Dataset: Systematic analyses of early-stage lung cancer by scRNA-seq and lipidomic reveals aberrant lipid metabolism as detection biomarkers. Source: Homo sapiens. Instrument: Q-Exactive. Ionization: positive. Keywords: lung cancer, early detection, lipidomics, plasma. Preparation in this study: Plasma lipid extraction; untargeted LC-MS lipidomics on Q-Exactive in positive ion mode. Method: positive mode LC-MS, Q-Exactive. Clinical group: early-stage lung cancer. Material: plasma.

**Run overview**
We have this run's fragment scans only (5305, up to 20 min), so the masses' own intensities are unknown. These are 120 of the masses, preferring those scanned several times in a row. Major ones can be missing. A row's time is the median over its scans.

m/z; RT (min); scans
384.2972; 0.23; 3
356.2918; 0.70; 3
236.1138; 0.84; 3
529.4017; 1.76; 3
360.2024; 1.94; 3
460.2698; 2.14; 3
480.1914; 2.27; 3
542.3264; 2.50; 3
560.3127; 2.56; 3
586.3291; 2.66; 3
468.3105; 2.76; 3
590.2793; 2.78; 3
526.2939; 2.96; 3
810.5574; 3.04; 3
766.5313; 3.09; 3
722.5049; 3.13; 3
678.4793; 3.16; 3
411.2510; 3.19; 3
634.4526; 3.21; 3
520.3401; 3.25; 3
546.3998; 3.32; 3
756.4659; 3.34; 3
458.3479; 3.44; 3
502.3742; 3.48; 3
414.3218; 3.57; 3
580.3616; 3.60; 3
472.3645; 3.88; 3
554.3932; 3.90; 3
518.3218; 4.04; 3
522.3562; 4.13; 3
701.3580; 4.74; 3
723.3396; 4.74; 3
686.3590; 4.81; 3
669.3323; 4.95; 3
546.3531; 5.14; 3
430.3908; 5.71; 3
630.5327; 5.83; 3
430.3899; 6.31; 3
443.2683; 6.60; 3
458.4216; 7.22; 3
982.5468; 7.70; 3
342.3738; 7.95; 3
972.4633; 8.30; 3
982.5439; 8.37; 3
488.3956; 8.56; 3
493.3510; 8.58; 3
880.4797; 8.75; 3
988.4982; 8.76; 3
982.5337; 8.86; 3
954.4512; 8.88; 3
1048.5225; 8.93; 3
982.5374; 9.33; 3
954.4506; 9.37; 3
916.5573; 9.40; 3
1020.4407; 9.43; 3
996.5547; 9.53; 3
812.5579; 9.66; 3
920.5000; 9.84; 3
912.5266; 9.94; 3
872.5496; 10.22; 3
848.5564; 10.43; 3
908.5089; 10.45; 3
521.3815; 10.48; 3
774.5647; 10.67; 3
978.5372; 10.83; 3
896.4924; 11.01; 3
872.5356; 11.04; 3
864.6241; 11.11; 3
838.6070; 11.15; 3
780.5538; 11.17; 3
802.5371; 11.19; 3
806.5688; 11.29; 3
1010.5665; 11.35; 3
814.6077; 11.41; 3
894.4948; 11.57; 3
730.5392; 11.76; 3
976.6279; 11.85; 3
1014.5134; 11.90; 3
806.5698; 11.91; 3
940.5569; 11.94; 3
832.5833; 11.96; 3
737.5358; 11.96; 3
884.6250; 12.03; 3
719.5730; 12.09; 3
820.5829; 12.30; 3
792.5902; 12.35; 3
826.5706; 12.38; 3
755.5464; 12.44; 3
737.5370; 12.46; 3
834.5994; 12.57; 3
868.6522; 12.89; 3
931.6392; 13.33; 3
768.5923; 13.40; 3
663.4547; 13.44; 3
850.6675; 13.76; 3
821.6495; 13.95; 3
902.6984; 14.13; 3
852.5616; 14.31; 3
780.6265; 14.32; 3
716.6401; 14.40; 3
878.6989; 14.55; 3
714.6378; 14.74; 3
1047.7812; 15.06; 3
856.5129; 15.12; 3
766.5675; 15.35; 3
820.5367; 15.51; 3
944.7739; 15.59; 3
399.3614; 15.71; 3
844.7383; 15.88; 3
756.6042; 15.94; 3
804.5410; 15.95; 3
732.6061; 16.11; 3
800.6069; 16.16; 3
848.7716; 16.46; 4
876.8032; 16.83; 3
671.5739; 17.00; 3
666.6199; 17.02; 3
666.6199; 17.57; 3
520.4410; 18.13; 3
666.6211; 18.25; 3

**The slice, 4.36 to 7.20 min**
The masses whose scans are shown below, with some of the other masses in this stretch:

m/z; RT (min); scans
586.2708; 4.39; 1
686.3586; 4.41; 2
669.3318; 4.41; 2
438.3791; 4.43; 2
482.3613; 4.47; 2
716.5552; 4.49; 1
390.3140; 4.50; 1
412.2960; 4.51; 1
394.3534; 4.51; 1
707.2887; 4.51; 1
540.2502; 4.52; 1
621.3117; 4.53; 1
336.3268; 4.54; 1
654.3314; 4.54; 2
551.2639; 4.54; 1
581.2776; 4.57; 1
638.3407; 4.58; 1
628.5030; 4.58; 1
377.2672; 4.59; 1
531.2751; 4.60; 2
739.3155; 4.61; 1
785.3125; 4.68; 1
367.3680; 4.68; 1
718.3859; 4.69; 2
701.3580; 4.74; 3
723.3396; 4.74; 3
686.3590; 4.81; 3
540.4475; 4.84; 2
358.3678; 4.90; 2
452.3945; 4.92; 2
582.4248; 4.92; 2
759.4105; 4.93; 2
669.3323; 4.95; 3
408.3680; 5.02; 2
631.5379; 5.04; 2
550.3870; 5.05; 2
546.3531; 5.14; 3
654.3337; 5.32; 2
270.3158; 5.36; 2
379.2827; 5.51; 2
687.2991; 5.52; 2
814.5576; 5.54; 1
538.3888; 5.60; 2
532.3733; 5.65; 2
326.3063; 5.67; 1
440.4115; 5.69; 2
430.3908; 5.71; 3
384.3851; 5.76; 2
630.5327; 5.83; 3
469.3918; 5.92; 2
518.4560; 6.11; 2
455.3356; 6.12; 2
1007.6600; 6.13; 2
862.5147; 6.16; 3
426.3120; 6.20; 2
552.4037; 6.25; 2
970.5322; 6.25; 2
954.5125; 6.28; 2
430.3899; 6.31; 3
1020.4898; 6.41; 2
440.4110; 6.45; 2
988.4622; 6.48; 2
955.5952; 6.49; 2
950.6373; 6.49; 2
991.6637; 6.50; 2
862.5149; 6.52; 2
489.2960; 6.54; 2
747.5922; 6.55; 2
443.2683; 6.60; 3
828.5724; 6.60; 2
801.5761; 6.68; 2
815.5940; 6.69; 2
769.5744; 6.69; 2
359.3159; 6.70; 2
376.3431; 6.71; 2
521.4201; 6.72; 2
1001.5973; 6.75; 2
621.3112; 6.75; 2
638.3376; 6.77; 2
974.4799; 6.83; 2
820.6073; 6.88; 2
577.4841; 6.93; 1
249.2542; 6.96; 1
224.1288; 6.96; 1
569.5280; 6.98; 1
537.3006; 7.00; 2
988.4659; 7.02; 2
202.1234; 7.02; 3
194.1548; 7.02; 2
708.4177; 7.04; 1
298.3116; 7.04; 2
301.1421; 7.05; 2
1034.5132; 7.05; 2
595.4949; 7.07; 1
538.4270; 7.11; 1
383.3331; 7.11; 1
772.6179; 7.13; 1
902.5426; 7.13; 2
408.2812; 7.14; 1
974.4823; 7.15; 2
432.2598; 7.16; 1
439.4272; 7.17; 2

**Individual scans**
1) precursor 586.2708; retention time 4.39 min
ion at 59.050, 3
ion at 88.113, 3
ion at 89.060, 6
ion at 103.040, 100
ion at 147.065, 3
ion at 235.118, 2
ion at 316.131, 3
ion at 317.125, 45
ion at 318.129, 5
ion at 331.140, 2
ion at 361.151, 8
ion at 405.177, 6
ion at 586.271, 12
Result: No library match. Formula: undetermined. Small ions: 103.040 C4H7O3+, 89.060 C4H9O2+.

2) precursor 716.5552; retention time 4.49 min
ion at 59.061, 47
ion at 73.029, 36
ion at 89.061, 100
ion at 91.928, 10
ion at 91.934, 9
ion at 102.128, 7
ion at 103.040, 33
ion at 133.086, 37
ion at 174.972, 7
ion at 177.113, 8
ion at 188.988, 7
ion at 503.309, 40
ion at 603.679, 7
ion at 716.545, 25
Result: Tentative composition C36H78NO12+. This scan alone may not settle the call.
Annotated peaks: m/z 73.029 C3H5O2+; m/z 89.061 C4H9O2+; m/z 103.040 C4H7O3+; m/z 133.086 C6H13O3+; m/z 177.113 C8H17O4+; m/z 503.309 C22H47O12+
Possible structures for C36H74O12 [M+NH4]+ (probability): CCCCCCCCCCCCCCOCCOCCOCCOCCOCCOCCOCCOCCOCCOCCOCCO, p=0.33; other, p=0.67

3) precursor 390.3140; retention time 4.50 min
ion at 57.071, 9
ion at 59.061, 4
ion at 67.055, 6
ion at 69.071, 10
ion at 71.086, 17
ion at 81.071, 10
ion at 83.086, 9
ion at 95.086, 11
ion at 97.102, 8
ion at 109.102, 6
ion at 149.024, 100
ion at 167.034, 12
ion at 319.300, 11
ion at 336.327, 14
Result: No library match. Formula: undetermined. Small ions: 109.102 C8H13+, 97.102 C7H13+, 95.086 C7H11+, 83.086 C6H11+, 81.071 C6H9+, 71.086 C5H11+, 69.071 C5H9+, 67.055 C5H7+, 57.071 C4H9+.

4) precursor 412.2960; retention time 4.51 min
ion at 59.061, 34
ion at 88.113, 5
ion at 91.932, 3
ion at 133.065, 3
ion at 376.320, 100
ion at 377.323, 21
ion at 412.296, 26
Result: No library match. Formula: undetermined. Losses from the precursor: HCl to 376.320. Small ions: 59.061 C2H7N2+.

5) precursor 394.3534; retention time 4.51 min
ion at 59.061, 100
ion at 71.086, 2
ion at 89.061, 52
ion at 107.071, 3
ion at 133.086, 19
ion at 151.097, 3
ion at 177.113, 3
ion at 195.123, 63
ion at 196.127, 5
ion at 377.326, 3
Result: Likely formula C21H44O5 ([M+NH4]+, ion C21H48NO5+).
Annotated peaks: m/z 195.123 C8H19O5+
Possible structures for C21H44O5 [M+NH4]+ (probability): 2-[2-[2-(2-tridecoxyethoxy)ethoxy]ethoxy]ethanol, CCCCCCCCCCCCCOCCOCCOCCOCCO, p=0.31; CCCCCCCCCCCC(C)OCCOCCOCCOCCO (in silico), p=0.03; other, p=0.66

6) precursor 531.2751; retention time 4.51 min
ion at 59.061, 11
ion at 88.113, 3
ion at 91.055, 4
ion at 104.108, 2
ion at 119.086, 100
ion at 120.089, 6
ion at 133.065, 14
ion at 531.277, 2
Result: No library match. Formula: undetermined. Small ions: 119.086 C9H11+, 59.061 C2H7N2+.

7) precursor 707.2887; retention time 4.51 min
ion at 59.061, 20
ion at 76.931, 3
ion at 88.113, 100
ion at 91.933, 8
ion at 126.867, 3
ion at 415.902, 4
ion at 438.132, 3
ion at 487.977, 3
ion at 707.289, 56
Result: Tentative composition C34H54KO9P2+. Another ion of the same compound would help confirm this. Some main peaks are unassigned, so the spectrum may be mixed.

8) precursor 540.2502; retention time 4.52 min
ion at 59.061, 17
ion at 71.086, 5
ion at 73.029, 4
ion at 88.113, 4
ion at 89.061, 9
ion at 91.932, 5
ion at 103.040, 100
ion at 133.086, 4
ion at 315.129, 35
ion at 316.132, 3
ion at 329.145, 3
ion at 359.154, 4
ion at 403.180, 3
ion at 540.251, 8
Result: Tentative composition C25H44Cl2NO7+.
Annotated peaks: m/z 71.086 C5H11+; m/z 73.029 C3H5O2+; m/z 103.040 C4H7O3+; m/z 315.129 C17H25Cl2O+; m/z 359.154 C19H29Cl2O2+; m/z 540.251 C25H44Cl2NO7+ (precursor)

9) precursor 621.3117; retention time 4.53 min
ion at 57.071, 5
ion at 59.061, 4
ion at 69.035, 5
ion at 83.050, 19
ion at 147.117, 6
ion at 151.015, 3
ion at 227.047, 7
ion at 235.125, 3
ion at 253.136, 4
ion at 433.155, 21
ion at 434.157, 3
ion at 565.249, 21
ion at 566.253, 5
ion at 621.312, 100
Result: Tentative composition C33H51O7P2+.
Annotated peaks: m/z 57.071 C4H9+; m/z 83.050 C5H7O+; m/z 147.117 C11H15+; m/z 151.015 C4H8O4P+; m/z 227.047 C10H12O4P+; m/z 433.155 C19H31O7P2+; m/z 565.249 C29H43O7P2+ (loss of C4H8); m/z 621.312 C33H51O7P2+ (precursor)

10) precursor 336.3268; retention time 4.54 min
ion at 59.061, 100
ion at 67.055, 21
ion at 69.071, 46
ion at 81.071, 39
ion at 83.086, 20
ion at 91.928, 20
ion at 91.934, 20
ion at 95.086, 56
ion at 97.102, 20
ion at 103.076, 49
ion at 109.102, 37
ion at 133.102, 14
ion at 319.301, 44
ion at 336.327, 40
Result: The ion is C22H42NO+. This scan alone may not settle the call.
Annotated peaks: m/z 67.055 C5H7+; m/z 69.071 C5H9+; m/z 81.071 C6H9+; m/z 83.086 C6H11+; m/z 95.086 C7H11+; m/z 97.102 C7H13+; m/z 109.102 C8H13+; m/z 133.102 C10H13+; m/z 319.301 C22H39O+ (loss of NH3); m/z 336.327 C22H42NO+ (precursor)

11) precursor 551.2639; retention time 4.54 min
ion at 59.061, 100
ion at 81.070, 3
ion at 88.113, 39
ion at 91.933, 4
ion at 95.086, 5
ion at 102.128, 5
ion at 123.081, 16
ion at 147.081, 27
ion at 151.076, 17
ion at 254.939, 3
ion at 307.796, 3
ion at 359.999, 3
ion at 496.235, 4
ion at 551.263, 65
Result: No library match. Formula: undetermined. Small ions: 88.113 C5H14N+, 59.061 C2H7N2+.

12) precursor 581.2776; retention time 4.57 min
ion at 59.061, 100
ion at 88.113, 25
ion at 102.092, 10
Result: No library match. Formula: undetermined. Small ions: 88.113 C5H14N+, 59.061 C2H7N2+.

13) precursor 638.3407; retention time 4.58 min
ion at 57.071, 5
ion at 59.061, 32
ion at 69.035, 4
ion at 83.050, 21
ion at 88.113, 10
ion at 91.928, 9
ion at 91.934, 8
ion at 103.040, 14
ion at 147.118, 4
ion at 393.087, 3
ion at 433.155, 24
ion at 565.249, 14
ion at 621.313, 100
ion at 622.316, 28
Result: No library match. Formula candidates: C30H48N5O10+ 0.20; C35H48N3O8+ 0.10; C36H46F2N3O5+ 0.10. Small ions: 103.040 C4H7O3+, 88.113 C5H14N+, 59.061 C2H7N2+.

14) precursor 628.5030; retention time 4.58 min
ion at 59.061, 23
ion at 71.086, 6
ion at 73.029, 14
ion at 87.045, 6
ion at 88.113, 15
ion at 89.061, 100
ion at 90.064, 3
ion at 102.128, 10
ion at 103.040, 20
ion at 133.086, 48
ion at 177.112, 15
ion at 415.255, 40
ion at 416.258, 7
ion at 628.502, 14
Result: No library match. Formula: undetermined. Small ions: 103.040 C4H7O3+, 102.128 C6H16N+, 89.061 C4H9O2+, 88.113 C5H14N+, 87.045 C4H7O2+, 73.029 C3H5O2+, 71.086 C5H11+, 59.061 C2H7N2+. Often a marker: 89.061 (polyethylene glycol unit); isomers are possible.

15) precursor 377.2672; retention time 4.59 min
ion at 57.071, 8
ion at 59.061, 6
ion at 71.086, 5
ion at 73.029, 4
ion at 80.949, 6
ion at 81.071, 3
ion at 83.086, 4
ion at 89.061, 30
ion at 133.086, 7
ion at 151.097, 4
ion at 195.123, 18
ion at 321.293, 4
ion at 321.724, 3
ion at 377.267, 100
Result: Likely the lipid MG 18:2 (C21H38O4, [M+Na]+). Another ion of the same compound would help confirm this.
Annotated peaks: m/z 57.071 C4H9+; m/z 71.086 C5H11+; m/z 73.029 C3H5O2+; m/z 81.071 C6H9+; m/z 83.086 C6H11+; m/z 151.097 C6H15O4+; m/z 377.267 C21H38NaO4+ (precursor)

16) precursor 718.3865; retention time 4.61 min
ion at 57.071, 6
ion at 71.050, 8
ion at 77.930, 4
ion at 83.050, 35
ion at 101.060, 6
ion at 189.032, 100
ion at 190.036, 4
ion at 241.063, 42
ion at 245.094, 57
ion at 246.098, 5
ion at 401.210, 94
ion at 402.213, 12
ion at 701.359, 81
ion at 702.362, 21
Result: Likely formula C35H58O10P2 ([M+NH4]+, ion C35H62NO10P2+).
Annotated peaks: m/z 57.071 C4H9+; m/z 71.050 C4H7O+; m/z 83.050 C5H7O+; m/z 101.060 C5H9O2+; m/z 189.032 C7H10O4P+; m/z 241.063 C11H14O4P+; m/z 245.094 C11H18O4P+; m/z 401.210 C20H34O6P+; m/z 701.359 C35H59O10P2+ (loss of NH3)
Possible structures for C35H58O10P2 [M+NH4]+ (probability): COP(=O)(OCC(CO)(CO)COP(=O)(OC)Oc1ccc(C(C)(C)C)cc1C(C)(C)C)Oc1ccc(C(C)(C)C)cc1C(C)(C)C (in silico), p=0.13; other, p=0.87

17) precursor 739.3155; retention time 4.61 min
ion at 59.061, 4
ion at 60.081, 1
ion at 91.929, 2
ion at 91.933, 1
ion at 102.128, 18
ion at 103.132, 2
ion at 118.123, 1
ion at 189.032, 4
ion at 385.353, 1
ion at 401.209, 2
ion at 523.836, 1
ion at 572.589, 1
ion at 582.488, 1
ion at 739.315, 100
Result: Tentative composition C35H58KO10P2+. Another ion of the same compound would help confirm this.

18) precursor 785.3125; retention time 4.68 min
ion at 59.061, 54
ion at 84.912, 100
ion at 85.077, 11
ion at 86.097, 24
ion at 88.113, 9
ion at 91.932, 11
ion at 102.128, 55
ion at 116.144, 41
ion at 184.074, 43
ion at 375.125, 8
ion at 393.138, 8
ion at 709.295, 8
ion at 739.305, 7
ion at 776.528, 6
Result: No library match. Formula: undetermined. Small ions: 116.144 C7H18N+, 102.128 C6H16N+, 88.113 C5H14N+, 86.097 C5H12N+, 85.077 C4H9N2+, 59.061 C2H7N2+.

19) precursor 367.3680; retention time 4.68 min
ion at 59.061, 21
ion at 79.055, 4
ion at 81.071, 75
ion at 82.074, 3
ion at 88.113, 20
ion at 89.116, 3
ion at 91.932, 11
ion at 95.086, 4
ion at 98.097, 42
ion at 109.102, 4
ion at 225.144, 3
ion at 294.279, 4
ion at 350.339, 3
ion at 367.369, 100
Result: The ion is C23H47N2O+.
Annotated peaks: m/z 59.061 C2H7N2+; m/z 79.055 C6H7+; m/z 81.071 C6H9+; m/z 88.113 C5H14N+; m/z 95.086 C7H11+; m/z 98.097 C6H12N+; m/z 109.102 C8H13+; m/z 294.279 C19H36NO+ (loss of C4H11N); m/z 367.369 C23H47N2O+ (precursor)

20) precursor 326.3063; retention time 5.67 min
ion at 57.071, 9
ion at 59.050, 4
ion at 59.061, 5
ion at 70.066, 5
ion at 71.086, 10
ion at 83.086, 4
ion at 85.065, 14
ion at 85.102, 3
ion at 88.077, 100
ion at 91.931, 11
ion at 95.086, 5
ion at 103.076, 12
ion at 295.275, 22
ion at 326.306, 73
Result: Likely formula C20H39NO2 ([M+H]+, ion C20H40NO2+).
Annotated peaks: m/z 57.071 C4H9+; m/z 70.066 C4H8N+; m/z 71.086 C5H11+; m/z 85.065 C5H9O+; m/z 88.077 C4H10NO+; m/z 95.086 C7H11+; m/z 103.076 C5H11O2+; m/z 326.306 C20H40NO2+ (precursor)
Possible structures for C20H39NO2 [M+H]+ (probability): 1-morpholin-4-ylhexadecan-1-one, CCCCCCCCCCCCCCCC(=O)N1CCOCC1, p=0.44; other, p=0.56

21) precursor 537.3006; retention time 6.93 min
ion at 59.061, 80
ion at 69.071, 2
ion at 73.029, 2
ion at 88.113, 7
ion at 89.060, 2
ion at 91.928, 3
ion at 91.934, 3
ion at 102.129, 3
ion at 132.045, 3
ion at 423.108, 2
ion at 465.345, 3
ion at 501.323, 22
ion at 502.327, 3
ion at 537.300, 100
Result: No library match. Formula: undetermined. Small ions: 88.113 C5H14N+, 59.061 C2H7N2+.

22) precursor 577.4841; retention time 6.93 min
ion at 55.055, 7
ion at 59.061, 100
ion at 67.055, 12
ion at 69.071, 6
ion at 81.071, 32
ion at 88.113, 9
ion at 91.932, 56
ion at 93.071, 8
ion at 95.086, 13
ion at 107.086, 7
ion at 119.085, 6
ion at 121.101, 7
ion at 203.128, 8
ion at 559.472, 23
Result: Tentative composition C36H65O5+. This scan alone may not settle the call. Some main peaks are unassigned, so the spectrum may be mixed.

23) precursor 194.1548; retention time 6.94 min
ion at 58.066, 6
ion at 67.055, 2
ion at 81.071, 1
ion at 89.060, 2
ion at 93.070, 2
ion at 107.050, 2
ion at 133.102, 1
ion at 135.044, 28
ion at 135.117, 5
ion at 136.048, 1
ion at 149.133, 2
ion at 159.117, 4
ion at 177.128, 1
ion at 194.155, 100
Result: Likely formula C12H19NO ([M+H]+, ion C12H20NO+).

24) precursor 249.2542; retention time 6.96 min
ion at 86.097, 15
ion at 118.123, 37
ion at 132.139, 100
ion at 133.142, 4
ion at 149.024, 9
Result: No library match. Formula: undetermined. Small ions: 132.139 C7H18NO+, 118.123 C6H16NO+.

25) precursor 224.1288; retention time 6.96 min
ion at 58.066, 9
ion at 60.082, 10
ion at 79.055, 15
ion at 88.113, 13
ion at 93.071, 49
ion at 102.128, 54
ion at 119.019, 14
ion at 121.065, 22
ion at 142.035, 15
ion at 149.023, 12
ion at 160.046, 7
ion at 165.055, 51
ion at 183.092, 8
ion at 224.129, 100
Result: The ion is C12H18NO3+.
Annotated peaks: m/z 58.066 C3H8N+; m/z 60.082 C3H10N+; m/z 79.055 C6H7+; m/z 88.113 C5H14N+; m/z 93.071 C7H9+; m/z 121.065 C8H9O+; m/z 165.055 C9H9O3+ (loss of C3H9N); m/z 224.129 C12H18NO3+ (precursor)

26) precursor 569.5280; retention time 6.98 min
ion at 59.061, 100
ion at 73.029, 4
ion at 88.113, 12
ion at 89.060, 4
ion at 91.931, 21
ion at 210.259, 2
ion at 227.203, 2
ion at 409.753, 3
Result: Tentative composition C34H69N2O4+. Another ion of the same compound would help confirm this.
Annotated peaks: m/z 59.061 C2H7N2+; m/z 88.113 C5H14N+

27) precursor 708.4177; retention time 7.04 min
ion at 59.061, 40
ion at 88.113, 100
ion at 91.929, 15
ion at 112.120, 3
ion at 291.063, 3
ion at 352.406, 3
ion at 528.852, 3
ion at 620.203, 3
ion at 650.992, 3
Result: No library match. Formula: undetermined. Small ions: 88.113 C5H14N+, 59.061 C2H7N2+.

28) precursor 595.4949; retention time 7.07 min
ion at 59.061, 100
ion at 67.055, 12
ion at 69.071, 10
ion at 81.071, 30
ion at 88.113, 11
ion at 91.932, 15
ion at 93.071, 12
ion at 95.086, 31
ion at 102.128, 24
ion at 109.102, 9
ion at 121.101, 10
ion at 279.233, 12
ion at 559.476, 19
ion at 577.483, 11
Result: Tentative composition C36H67O6+. Some main peaks are unassigned, so the spectrum may be mixed.

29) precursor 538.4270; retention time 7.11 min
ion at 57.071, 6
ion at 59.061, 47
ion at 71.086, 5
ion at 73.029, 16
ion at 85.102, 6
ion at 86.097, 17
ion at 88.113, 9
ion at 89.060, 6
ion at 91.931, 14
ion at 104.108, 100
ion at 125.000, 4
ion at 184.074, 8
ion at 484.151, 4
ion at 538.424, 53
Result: Tentatively the lipid LPC O-20:0 (C28H60NO6P, [M+H]+).
Annotated peaks: m/z 57.071 C4H9+; m/z 71.086 C5H11+; m/z 73.029 C3H5O2+; m/z 85.102 C6H13+; m/z 86.097 C5H12N+; m/z 88.113 C5H14N+; m/z 104.108 C5H14NO+; m/z 125.000 C2H6O4P+; m/z 538.424 C28H61NO6P+ (precursor)

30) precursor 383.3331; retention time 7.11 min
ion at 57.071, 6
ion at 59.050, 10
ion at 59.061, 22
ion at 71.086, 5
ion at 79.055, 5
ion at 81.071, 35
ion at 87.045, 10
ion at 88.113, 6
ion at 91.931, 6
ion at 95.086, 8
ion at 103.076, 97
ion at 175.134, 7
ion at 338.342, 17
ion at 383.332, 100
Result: Tentative composition C27H43O+. The call may need more than this one scan. Some main peaks are unassigned, so the spectrum may be mixed.

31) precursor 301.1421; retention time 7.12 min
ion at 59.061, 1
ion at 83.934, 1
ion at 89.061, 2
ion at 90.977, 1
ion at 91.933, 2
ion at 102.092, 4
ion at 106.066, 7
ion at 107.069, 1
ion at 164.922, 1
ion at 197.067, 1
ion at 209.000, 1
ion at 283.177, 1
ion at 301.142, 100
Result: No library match. Formula: undetermined. Small ions: 106.066 C7H8N+, 89.061 C4H9O2+, 59.061 C2H7N2+. Often a marker: 89.061 (polyethylene glycol unit); isomers are possible.

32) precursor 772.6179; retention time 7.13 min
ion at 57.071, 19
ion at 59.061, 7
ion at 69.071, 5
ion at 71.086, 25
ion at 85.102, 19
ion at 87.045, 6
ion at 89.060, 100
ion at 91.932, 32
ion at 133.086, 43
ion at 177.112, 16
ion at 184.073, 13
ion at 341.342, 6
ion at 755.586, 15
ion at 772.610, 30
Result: [M+NH4]+ of C40H82O12; a weak lead is CCCCCCCCCCCCCCCCCCOCCOCCOCCOCCOCCOCCOCCOCCOCCOCCOCCO or something close to it.
Annotated peaks: m/z 57.071 C4H9+; m/z 69.071 C5H9+; m/z 71.086 C5H11+; m/z 85.102 C6H13+; m/z 87.045 C4H7O2+; m/z 89.060 C4H9O2+; m/z 133.086 C6H13O3+; m/z 177.112 C8H17O4+; m/z 341.342 C22H45O2+; m/z 755.586 C40H83O12+ (loss of NH3)

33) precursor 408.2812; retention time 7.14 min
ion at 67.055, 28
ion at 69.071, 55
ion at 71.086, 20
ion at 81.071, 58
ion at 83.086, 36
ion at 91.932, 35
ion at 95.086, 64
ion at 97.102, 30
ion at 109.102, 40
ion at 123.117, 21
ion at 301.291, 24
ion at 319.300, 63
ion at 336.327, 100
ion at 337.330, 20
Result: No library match. Formula: undetermined. Small ions: 109.102 C8H13+, 97.102 C7H13+, 95.086 C7H11+, 83.086 C6H11+, 81.071 C6H9+, 71.086 C5H11+, 69.071 C5H9+, 67.055 C5H7+.

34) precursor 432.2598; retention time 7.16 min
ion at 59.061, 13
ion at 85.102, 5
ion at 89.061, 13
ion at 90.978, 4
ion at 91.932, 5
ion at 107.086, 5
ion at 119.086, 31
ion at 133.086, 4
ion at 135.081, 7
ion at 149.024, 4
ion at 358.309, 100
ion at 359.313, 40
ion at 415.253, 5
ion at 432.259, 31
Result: Tentative composition C21H38NO8+. The call may need more than this one scan. Some main peaks are unassigned, so the spectrum may be mixed.

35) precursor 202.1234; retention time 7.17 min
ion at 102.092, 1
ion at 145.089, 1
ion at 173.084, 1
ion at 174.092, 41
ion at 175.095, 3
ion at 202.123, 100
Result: [M+H]+ of C13H15NO; best candidate, uncertain: 6-ethoxy-2,4-dimethylquinoline, CCOc1ccc2nc(C)cc(C)c2c1.
Annotated peaks: m/z 174.092 C11H12NO+ (loss of C2H4); m/z 202.123 C13H16NO+ (precursor)
Possible structures for C13H15NO [M+H]+ (probability): 6-ethoxy-2,4-dimethylquinoline, CCOc1ccc2nc(C)cc(C)c2c1, p=0.67; other, p=0.33

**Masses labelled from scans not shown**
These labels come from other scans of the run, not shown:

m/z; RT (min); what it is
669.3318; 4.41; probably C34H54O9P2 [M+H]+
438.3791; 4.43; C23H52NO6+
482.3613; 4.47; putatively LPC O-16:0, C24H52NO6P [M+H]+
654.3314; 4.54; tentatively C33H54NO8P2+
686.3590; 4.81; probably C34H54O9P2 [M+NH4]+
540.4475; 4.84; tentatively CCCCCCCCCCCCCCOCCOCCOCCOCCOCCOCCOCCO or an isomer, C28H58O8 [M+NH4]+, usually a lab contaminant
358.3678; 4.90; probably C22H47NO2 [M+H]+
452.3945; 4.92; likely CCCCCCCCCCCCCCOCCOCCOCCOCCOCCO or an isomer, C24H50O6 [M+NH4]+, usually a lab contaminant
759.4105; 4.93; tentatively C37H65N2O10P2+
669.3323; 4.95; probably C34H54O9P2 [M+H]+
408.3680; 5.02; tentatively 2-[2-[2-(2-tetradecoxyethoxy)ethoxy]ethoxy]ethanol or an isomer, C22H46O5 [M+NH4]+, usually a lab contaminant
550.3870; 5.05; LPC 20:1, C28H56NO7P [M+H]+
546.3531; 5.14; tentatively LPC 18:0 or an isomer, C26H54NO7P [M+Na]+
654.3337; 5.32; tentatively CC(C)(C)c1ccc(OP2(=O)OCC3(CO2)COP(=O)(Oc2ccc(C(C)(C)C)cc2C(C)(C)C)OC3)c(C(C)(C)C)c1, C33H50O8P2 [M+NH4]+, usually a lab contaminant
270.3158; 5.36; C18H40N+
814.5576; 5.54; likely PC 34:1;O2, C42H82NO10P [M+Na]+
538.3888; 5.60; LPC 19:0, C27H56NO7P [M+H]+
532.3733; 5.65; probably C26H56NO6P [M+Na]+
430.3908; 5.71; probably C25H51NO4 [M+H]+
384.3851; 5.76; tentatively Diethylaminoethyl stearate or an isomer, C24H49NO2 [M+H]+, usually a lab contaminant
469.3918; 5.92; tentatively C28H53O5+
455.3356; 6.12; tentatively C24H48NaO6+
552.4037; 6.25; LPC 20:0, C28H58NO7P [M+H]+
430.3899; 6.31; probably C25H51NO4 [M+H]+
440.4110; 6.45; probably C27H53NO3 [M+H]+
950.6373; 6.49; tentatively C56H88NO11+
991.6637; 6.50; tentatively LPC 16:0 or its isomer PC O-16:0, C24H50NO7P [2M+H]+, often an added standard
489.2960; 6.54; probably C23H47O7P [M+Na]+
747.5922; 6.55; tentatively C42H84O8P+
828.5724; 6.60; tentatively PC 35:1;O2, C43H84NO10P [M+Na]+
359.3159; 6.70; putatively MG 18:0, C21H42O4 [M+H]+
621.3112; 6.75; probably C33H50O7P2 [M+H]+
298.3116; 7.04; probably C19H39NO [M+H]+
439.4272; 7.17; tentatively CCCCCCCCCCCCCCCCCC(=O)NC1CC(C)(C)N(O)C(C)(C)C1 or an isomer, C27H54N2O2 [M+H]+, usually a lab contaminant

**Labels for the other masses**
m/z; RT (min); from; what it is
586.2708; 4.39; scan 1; unknown
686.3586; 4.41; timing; probably [M+NH4]+ of the molecule that gives 669.3318 (C34H54O9P2)
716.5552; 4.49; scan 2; tentatively C36H78NO12+
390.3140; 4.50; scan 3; unknown
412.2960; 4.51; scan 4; unknown
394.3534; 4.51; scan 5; probably C21H44O5 [M+NH4]+
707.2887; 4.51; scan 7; tentatively C34H54KO9P2+ (the spectrum may be mixed)
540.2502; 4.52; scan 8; tentatively C25H44Cl2NO7+
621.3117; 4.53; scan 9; tentatively C33H51O7P2+
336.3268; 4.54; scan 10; probably C22H42NO+
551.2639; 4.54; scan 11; unknown
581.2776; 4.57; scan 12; unknown
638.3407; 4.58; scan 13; unknown
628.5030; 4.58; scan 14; unknown
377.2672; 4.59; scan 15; likely MG 18:2, C21H38O4 [M+Na]+
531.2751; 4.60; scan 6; unknown
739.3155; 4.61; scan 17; tentatively C35H58KO10P2+
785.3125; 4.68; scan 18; unknown
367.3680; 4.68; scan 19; C23H47N2O+
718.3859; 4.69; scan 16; probably C35H58O10P2 [M+NH4]+
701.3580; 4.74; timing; probably [M+H]+ of the molecule that gives 718.3859 (C35H58O10P2)
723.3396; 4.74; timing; probably [M+Na]+ of the molecule that gives 718.3859 (C35H58O10P2)
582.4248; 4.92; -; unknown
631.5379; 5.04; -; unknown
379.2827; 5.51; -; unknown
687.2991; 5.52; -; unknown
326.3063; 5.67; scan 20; probably C20H39NO2 [M+H]+
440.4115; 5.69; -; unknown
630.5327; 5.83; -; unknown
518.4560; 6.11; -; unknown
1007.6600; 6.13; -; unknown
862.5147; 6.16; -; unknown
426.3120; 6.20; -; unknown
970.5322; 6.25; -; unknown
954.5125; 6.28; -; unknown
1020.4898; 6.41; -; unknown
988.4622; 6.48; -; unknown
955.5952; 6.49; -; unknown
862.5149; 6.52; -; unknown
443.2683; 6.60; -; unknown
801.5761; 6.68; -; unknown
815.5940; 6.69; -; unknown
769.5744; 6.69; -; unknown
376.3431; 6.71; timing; probably [M+NH4]+ of the molecule that gives 359.3159 (putatively MG 18:0)
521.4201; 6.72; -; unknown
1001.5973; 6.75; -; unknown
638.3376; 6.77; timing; probably [M+NH4]+ of the molecule that gives 621.3112 (C33H50O7P2)
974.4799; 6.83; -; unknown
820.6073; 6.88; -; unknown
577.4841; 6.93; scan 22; tentatively C36H65O5+ (the spectrum may be mixed)
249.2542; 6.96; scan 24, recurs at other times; unknown (perhaps background, or a peak's tail)
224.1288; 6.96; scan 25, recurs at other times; C12H18NO3+ (perhaps background, or a peak's tail)
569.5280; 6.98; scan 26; tentatively C34H69N2O4+
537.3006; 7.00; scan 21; unknown
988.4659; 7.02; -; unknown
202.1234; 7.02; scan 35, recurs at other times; tentatively 6-ethoxy-2,4-dimethylquinoline, C13H15NO [M+H]+ (perhaps background, or a peak's tail)
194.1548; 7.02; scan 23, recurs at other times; probably C12H19NO [M+H]+ (perhaps background, or a peak's tail)
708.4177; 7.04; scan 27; unknown
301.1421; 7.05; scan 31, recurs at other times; unknown (perhaps background, or a peak's tail)
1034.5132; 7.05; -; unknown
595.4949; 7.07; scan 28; tentatively C36H67O6+ (the spectrum may be mixed)
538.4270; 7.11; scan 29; tentatively LPC O-20:0, C28H60NO6P [M+H]+
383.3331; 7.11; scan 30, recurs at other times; tentatively C27H43O+ (the spectrum may be mixed) (perhaps background, or a peak's tail)
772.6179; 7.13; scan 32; tentatively CCCCCCCCCCCCCCCCCCOCCOCCOCCOCCOCCOCCOCCOCCOCCOCCOCCO or an isomer, C40H82O12 [M+NH4]+, usually a lab contaminant
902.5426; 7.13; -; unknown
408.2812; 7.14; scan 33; unknown
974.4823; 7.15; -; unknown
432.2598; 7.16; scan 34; tentatively C21H38NO8+ (the spectrum may be mixed)

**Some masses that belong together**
- At 4.41 min, 2 masses probably come from one molecule, C34H54O9P2: 669.3318 [M+H]+ and 686.3586 [M+NH4]+.
- At 4.69 min, 3 masses probably come from one molecule, C35H58O10P2: 718.3859 [M+NH4]+, 701.3580 [M+H]+ and 723.3396 [M+Na]+.
- At 6.70 min, 2 masses probably come from one molecule, putatively MG 18:0 (C21H42O4): 359.3159 [M+H]+ and 376.3431 [M+NH4]+.
- At 6.75 min, 2 masses probably come from one molecule, C33H50O7P2: 621.3112 [M+H]+ and 638.3376 [M+NH4]+.